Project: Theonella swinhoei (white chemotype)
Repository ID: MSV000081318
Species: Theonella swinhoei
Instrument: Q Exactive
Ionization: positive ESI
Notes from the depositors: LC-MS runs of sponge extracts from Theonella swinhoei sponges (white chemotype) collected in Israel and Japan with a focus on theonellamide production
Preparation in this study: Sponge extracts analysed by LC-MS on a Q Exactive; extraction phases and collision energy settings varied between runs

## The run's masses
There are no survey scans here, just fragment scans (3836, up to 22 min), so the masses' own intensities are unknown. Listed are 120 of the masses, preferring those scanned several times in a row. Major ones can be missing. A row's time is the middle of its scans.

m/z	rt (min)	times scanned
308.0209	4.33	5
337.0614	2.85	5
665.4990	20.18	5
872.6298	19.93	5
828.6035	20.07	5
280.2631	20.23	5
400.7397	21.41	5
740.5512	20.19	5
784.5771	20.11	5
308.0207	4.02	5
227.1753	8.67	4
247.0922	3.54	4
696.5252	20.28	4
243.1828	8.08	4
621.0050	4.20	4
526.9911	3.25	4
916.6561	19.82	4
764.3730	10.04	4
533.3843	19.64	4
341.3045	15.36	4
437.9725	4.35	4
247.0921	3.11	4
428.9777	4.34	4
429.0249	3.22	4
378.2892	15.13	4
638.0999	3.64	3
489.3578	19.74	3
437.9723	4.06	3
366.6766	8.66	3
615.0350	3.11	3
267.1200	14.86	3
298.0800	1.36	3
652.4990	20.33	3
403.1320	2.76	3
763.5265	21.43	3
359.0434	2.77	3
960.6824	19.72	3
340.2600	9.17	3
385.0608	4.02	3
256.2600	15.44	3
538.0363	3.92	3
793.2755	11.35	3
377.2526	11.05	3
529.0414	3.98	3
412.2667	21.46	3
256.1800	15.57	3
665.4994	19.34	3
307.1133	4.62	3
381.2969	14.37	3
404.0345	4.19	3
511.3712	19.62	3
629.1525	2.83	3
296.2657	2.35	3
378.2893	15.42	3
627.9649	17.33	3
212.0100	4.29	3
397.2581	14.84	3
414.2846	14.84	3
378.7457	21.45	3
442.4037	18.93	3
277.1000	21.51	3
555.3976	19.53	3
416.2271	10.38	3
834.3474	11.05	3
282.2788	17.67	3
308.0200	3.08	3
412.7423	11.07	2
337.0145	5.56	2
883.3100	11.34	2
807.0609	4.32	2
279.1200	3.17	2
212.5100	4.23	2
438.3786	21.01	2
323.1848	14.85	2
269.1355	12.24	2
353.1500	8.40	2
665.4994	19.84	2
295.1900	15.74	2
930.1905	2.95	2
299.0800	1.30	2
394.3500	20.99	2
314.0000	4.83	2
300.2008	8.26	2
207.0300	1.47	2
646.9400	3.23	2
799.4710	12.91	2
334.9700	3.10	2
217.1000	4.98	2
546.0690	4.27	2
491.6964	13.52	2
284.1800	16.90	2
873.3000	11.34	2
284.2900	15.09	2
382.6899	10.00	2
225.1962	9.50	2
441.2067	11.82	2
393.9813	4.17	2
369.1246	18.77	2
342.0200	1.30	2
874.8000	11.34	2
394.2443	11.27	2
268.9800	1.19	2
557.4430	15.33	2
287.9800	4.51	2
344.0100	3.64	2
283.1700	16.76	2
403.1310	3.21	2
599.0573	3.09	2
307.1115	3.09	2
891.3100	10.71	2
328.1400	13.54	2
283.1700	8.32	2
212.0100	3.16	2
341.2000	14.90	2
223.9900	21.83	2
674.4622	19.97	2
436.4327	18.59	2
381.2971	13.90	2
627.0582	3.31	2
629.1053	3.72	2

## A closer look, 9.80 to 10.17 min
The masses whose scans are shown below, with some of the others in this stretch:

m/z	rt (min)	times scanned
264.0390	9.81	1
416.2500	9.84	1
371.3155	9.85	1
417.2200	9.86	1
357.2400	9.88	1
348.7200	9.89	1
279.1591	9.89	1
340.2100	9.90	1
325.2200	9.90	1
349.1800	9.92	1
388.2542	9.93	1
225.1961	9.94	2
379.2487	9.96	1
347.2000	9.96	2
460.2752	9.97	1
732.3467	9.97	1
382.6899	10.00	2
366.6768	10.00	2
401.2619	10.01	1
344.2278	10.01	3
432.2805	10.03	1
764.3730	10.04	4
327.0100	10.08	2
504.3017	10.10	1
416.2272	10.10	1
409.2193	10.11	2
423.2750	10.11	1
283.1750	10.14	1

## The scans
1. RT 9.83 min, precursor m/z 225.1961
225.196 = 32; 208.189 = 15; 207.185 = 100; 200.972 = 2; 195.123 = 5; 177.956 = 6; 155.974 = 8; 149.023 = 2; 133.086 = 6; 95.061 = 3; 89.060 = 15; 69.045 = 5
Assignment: Ion C13H25N2O+, likely [M+H]+ of C13H24N2O; structure open. (p = 0.92).
Fragment ions: 225.196: C13H25N2O+ (precursor); 207.185: C13H23N2+ (H2O lost); 69.045: C3H5N2+
Chance of each structure for C13H24N2O [M+H]+: 1-(1H-imidazol-2-yl)decan-1-ol, CCCCCCCCCC(O)c1ncc[nH]1 0.19; 1-(1H-imidazol-2-yl)decan-2-ol, CCCCCCCCC(O)Cc1ncc[nH]1 0.12; CCCCCCCCCC(O)c1cnc[nH]1 (in silico) 0.04; not listed 0.65

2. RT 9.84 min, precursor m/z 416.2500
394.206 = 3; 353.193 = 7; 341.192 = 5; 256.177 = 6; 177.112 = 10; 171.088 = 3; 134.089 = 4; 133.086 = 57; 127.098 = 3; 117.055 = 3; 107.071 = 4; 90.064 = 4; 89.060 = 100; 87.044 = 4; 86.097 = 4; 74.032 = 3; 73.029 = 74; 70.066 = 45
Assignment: The ion is C17H38NO10+. (p = 0.90).
Fragment ions: 177.112: C8H17O4+; 133.086: C6H13O3+; 89.060: C4H9O2+; 87.044: C4H7O2+; 73.029: C3H5O2+

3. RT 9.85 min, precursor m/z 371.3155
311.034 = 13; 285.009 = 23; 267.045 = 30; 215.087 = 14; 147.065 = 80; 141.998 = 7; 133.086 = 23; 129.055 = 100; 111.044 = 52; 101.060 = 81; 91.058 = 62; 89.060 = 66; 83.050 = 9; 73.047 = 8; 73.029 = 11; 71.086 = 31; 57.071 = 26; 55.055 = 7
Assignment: Likely Di(2-ethylhexyl) adipate, CCCCC(CC)COC(=O)CCCCC(=O)OCC(CC)CCCC or a close isomer (C22H42O4, [M+H]+). (p = 0.81). Class: Fatty Acyls.
Fragment ions: 147.065: C6H11O4+; 129.055: C6H9O3+; 111.044: C6H7O2+; 101.060: C5H9O2+; 83.050: C5H7O+; 73.029: C3H5O2+; 71.086: C5H11+; 57.071: C4H9+; 55.055: C4H7+
Chance of each structure for C22H42O4 [M+H]+: Di(2-ethylhexyl) adipate, CCCCC(CC)COC(=O)CCCCC(=O)OCC(CC)CCCC 0.40; not listed 0.60

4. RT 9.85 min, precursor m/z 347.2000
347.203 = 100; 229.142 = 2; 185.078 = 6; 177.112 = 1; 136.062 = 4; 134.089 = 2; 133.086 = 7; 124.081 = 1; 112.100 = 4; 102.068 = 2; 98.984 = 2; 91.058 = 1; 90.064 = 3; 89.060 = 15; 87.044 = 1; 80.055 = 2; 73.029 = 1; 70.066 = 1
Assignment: Low-mass fragments fit 133.086 C6H13O3+, 89.060 C4H9O2+, 87.044 C4H7O2+, 73.029 C3H5O2+, 70.066 C4H8N+. Possible markers: 133.086 (polyethylene glycol unit), 89.060 (polyethylene glycol unit). No confident formula. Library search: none.

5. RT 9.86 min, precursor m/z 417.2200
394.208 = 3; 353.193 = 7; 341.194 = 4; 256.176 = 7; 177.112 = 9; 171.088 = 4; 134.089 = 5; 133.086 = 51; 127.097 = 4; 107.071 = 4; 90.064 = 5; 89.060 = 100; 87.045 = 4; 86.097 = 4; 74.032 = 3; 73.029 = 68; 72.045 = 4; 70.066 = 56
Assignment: Low-mass fragments fit 133.086 C6H13O3+, 89.060 C4H9O2+, 73.029 C3H5O2+, 70.066 C4H8N+. Possible markers: 133.086 (polyethylene glycol unit), 89.060 (polyethylene glycol unit), 70.066 (proline immonium). No confident formula. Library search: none.

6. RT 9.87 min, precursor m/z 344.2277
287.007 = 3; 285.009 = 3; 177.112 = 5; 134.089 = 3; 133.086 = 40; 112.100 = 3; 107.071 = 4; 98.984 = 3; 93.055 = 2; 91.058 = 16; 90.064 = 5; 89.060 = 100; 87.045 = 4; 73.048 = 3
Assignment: heptaethylene glycol, OCCOCCOCCOCCOCCOCCOCCO; C14H30O8, [M+NH4]+. No standard was run. (p = 0.92). Class: Organooxygen compounds.
Fragment ions: 177.112: C8H17O4+ from *CCOCCOCCOCCO; 133.086: C6H13O3+ from *CCOCCOCCO; 89.060: C4H9O2+ from *CCOCCO
Chance of each structure for C14H30O8 [M+NH4]+: heptaethylene glycol, OCCOCCOCCOCCOCCOCCOCCO 0.92; not listed 0.08

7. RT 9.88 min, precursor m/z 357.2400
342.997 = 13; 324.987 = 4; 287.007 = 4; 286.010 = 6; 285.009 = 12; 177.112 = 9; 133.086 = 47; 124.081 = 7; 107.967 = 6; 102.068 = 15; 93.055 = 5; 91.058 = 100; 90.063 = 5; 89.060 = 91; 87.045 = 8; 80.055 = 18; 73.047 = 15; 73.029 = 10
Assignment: Low-mass fragments fit 133.086 C6H13O3+, 89.060 C4H9O2+, 87.045 C4H7O2+, 73.029 C3H5O2+. Possible markers: 133.086 (polyethylene glycol unit), 89.060 (polyethylene glycol unit). No confident formula. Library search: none.

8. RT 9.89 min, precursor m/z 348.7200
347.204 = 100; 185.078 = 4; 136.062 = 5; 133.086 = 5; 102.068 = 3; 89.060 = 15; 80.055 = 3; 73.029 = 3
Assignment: Low-mass fragments fit 133.086 C6H13O3+, 89.060 C4H9O2+. No confident formula. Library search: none.

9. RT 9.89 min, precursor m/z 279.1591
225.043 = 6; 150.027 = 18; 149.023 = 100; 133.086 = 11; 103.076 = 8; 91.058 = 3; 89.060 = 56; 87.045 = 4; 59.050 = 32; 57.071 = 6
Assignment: Ion C16H23O4+, likely [M+H]+ of C16H22O4; structure open. (p = 0.99). Class: Benzene and substituted derivatives.
Fragment ions: 149.023: C8H5O3+; 103.076: C5H11O2+; 87.045: C4H7O2+; 59.050: C3H7O+; 57.071: C4H9+
Chance of each structure for C16H22O4 [M+H]+: Dibutyl phthalate, CCCCOC(=O)c1ccccc1C(=O)OCCCC 0.26; Diisobutyl phthalate, CC(C)COC(=O)c1ccccc1C(=O)OCC(C)C 0.08; not listed 0.66

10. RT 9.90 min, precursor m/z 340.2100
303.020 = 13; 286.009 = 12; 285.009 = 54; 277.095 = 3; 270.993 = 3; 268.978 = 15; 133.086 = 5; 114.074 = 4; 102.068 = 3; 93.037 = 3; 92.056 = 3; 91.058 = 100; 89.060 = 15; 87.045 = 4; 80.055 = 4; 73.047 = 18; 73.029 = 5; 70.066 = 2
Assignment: Low-mass fragments fit 133.086 C6H13O3+, 89.060 C4H9O2+. No confident formula. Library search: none.

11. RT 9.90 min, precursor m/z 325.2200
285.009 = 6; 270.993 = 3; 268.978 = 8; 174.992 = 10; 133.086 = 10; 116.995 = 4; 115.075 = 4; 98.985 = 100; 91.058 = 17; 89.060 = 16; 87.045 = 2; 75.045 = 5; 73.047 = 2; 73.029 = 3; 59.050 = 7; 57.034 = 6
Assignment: Low-mass fragments fit 89.060 C4H9O2+, 75.045 C3H7O2+, 59.050 C3H7O+. Possible markers: 89.060 (polyethylene glycol unit). No confident formula. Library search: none.

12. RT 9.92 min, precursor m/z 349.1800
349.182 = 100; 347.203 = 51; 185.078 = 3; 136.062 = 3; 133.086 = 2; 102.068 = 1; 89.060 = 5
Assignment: Low-mass fragments fit 136.062 C5H6N5+, 89.060 C4H9O2+. No confident formula. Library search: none.

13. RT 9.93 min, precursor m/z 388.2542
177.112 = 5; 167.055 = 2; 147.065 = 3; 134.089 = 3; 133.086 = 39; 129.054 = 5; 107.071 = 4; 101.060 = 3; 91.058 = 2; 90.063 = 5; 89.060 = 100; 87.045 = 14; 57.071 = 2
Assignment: [M+NH4]+ of C16H34O9: Octaethylene glycol, OCCOCCOCCOCCOCCOCCOCCOCCO, or an isomer much like it. (p = 0.91). Class: Organooxygen compounds.
Fragment ions: 177.112: C8H17O4+; 133.086: C6H13O3+; 129.054: C6H9O3+; 89.060: C4H9O2+; 87.045: C4H7O2+
Chance of each structure for C16H34O9 [M+NH4]+: Octaethylene glycol, OCCOCCOCCOCCOCCOCCOCCOCCO 0.45; not listed 0.55

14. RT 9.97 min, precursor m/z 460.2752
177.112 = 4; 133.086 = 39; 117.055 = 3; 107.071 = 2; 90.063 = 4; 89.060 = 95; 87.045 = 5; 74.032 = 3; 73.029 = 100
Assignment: Ion C19H42NO11+, likely [M+NH4]+ of C19H38O11; structure open. (p = 0.96). Class: Carboxylic acids and derivatives.
Fragment ions: 133.086: C6H13O3+; 89.060: C4H9O2+; 87.045: C4H7O2+; 73.029: C3H5O2+
Chance of each structure for C19H38O11 [M+NH4]+: O=COCCOCCOCCOCCOCCOCCOCCOCCOCCO (in silico) 0.21; not listed 0.79

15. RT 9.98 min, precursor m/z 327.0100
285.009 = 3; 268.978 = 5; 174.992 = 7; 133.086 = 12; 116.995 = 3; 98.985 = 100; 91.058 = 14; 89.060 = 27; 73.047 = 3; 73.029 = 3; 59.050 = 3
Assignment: Low-mass fragments fit 89.060 C4H9O2+. Possible markers: 89.060 (polyethylene glycol unit). No confident formula. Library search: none.

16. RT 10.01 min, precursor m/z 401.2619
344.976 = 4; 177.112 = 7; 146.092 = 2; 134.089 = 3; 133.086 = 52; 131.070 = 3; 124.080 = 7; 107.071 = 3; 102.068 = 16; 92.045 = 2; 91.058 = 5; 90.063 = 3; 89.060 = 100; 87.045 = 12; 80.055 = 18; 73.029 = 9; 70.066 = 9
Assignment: Low-mass fragments fit 89.060 C4H9O2+, 87.045 C4H7O2+, 73.029 C3H5O2+, 70.066 C4H8N+. Possible markers: 89.060 (polyethylene glycol unit). No confident formula. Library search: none.

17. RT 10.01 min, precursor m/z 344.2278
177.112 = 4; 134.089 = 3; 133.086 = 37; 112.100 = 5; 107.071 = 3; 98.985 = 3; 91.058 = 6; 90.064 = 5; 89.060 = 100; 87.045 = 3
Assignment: heptaethylene glycol, OCCOCCOCCOCCOCCOCCOCCO; C14H30O8, [M+NH4]+. No standard was run. (p = 0.93). Class: Organooxygen compounds.
Fragment ions: 133.086: C6H13O3+ from *CCOCCOCCO; 89.060: C4H9O2+ from *CCOCCO
Chance of each structure for C14H30O8 [M+NH4]+: heptaethylene glycol, OCCOCCOCCOCCOCCOCCOCCO 0.93; not listed 0.07

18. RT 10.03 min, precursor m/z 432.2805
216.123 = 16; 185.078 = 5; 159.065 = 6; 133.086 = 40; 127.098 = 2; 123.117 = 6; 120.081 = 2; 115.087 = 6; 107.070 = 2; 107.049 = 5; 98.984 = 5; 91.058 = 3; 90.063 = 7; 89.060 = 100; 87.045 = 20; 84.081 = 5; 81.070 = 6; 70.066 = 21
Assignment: The ion is C18H42NO10+. (p = 0.93). Class: Organooxygen compounds.
Fragment ions: 216.123: C10H18NO4+; 159.065: C7H11O4+; 133.086: C6H13O3+; 123.117: C9H15+; 107.049: C7H7O+; 89.060: C4H9O2+; 87.045: C4H7O2+; 81.070: C6H9+

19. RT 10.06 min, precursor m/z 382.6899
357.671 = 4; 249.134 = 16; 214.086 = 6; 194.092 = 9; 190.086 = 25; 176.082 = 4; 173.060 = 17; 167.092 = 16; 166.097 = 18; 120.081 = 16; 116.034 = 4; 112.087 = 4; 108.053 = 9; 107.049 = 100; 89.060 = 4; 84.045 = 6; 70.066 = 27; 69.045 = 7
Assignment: Low-mass fragments fit 167.092 C6H15O5+, 120.081 C8H10N+, 107.049 C7H7O+, 84.045 C4H6NO+, 70.066 C4H8N+, 69.045 C3H5N2+. Possible markers: 120.081 (phenylalanine immonium), 70.066 (proline immonium). No confident formula. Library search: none.

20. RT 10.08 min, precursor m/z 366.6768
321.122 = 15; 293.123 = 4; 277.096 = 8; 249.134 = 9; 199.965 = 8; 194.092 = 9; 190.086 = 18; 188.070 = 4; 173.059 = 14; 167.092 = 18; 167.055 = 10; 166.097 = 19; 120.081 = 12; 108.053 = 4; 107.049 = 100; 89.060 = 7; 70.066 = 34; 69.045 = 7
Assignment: Low-mass fragments fit 120.081 C8H10N+, 107.049 C7H7O+, 89.060 C4H9O2+, 70.066 C4H8N+, 69.045 C3H5N2+. Possible markers: 70.066 (proline immonium). No confident formula. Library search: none.

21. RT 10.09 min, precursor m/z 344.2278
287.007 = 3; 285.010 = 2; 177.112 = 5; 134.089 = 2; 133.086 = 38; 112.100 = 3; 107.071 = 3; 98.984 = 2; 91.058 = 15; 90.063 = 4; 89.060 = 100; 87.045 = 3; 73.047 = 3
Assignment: heptaethylene glycol, OCCOCCOCCOCCOCCOCCOCCO; C14H30O8, [M+NH4]+. No standard was run. (p = 0.93). Class: Organooxygen compounds.
Fragment ions: 177.112: C8H17O4+ from *CCOCCOCCOCCO; 133.086: C6H13O3+ from *CCOCCOCCO; 89.060: C4H9O2+ from *CCOCCO
Chance of each structure for C14H30O8 [M+NH4]+: heptaethylene glycol, OCCOCCOCCOCCOCCOCCOCCO 0.93; not listed 0.07

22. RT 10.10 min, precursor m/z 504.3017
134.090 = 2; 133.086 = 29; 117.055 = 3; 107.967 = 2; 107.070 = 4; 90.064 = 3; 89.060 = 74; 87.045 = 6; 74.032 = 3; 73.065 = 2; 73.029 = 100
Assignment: Ion C21H46NO12+, likely [M+NH4]+ of C21H42O12; structure open. (p = 0.93).
Fragment ions: 133.086: C6H13O3+; 107.070: C4H11O3+; 89.060: C4H9O2+; 87.045: C4H7O2+; 73.029: C3H5O2+

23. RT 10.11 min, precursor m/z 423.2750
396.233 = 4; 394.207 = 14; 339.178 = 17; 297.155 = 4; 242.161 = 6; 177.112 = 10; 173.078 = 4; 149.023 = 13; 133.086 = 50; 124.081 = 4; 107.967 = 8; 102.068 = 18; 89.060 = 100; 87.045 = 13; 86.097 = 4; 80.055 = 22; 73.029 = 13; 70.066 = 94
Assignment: Low-mass fragments fit 89.060 C4H9O2+, 87.045 C4H7O2+, 73.029 C3H5O2+, 70.066 C4H8N+. Possible markers: 89.060 (polyethylene glycol unit), 70.066 (proline immonium). No confident formula. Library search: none.

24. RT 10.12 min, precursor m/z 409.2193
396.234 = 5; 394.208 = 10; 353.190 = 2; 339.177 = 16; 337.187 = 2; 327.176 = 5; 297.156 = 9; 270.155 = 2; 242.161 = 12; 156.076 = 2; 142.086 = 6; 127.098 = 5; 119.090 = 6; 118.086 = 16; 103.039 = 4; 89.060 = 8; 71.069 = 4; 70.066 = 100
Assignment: Low-mass fragments fit 118.086 C5H12NO2+, 89.060 C4H9O2+, 70.066 C4H8N+. Possible markers: 70.066 (proline immonium). No confident formula. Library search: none.

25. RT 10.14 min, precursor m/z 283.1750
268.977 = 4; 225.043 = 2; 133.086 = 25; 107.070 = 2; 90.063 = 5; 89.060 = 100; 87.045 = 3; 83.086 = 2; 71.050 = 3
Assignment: Formula C12H26O7, ion [M+H]+. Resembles Hexaethylene glycol (OCCOCCOCCOCCOCCOCCO) but not peak for peak; possibly an isomer. (Organooxygen compounds).
Fragment ions: 133.086: C6H13O3+; 89.060: C4H9O2+; 87.045: C4H7O2+

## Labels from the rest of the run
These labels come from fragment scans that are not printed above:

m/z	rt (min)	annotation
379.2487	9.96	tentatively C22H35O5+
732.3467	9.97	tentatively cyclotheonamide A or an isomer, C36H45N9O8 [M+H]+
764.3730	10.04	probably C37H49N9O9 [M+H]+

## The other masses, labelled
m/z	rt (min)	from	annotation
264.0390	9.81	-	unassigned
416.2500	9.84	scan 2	C17H38NO10+, in a PEG-type series, so probably a contaminant
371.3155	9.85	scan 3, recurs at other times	likely Di(2-ethylhexyl) adipate or an isomer, C22H42O4 [M+H]+, usually a lab contaminant (perhaps background, or a peak's tail)
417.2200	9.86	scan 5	unassigned
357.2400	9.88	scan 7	unassigned
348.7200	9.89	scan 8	unassigned
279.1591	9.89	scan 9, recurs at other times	probably C16H22O4 [M+H]+ (perhaps background, or a peak's tail)
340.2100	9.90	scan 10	unassigned
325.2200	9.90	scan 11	unassigned
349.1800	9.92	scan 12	unassigned
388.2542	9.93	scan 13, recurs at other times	Octaethylene glycol or an isomer, C16H34O9 [M+NH4]+, usually a lab contaminant (perhaps background, or a peak's tail)
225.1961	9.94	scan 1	probably C13H24N2O [M+H]+
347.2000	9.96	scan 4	unassigned
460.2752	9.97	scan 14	probably C19H38O11 [M+NH4]+, in a PEG-type series, so probably a contaminant
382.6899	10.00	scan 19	unassigned
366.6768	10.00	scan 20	unassigned
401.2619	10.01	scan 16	unassigned
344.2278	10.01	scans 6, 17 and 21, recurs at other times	heptaethylene glycol, C14H30O8 [M+NH4]+, usually a lab contaminant (perhaps background, or a peak's tail)
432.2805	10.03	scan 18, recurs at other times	C18H42NO10+ (perhaps background, or a peak's tail)
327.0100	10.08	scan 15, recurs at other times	unassigned (perhaps background, or a peak's tail)
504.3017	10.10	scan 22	probably C21H42O12 [M+NH4]+, in a PEG-type series, so probably a contaminant
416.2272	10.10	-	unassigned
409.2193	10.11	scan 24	unassigned
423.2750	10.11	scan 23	unassigned
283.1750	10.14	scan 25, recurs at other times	tentatively Hexaethylene glycol or an isomer, C12H26O7 [M+H]+, usually a lab contaminant (perhaps background, or a peak's tail)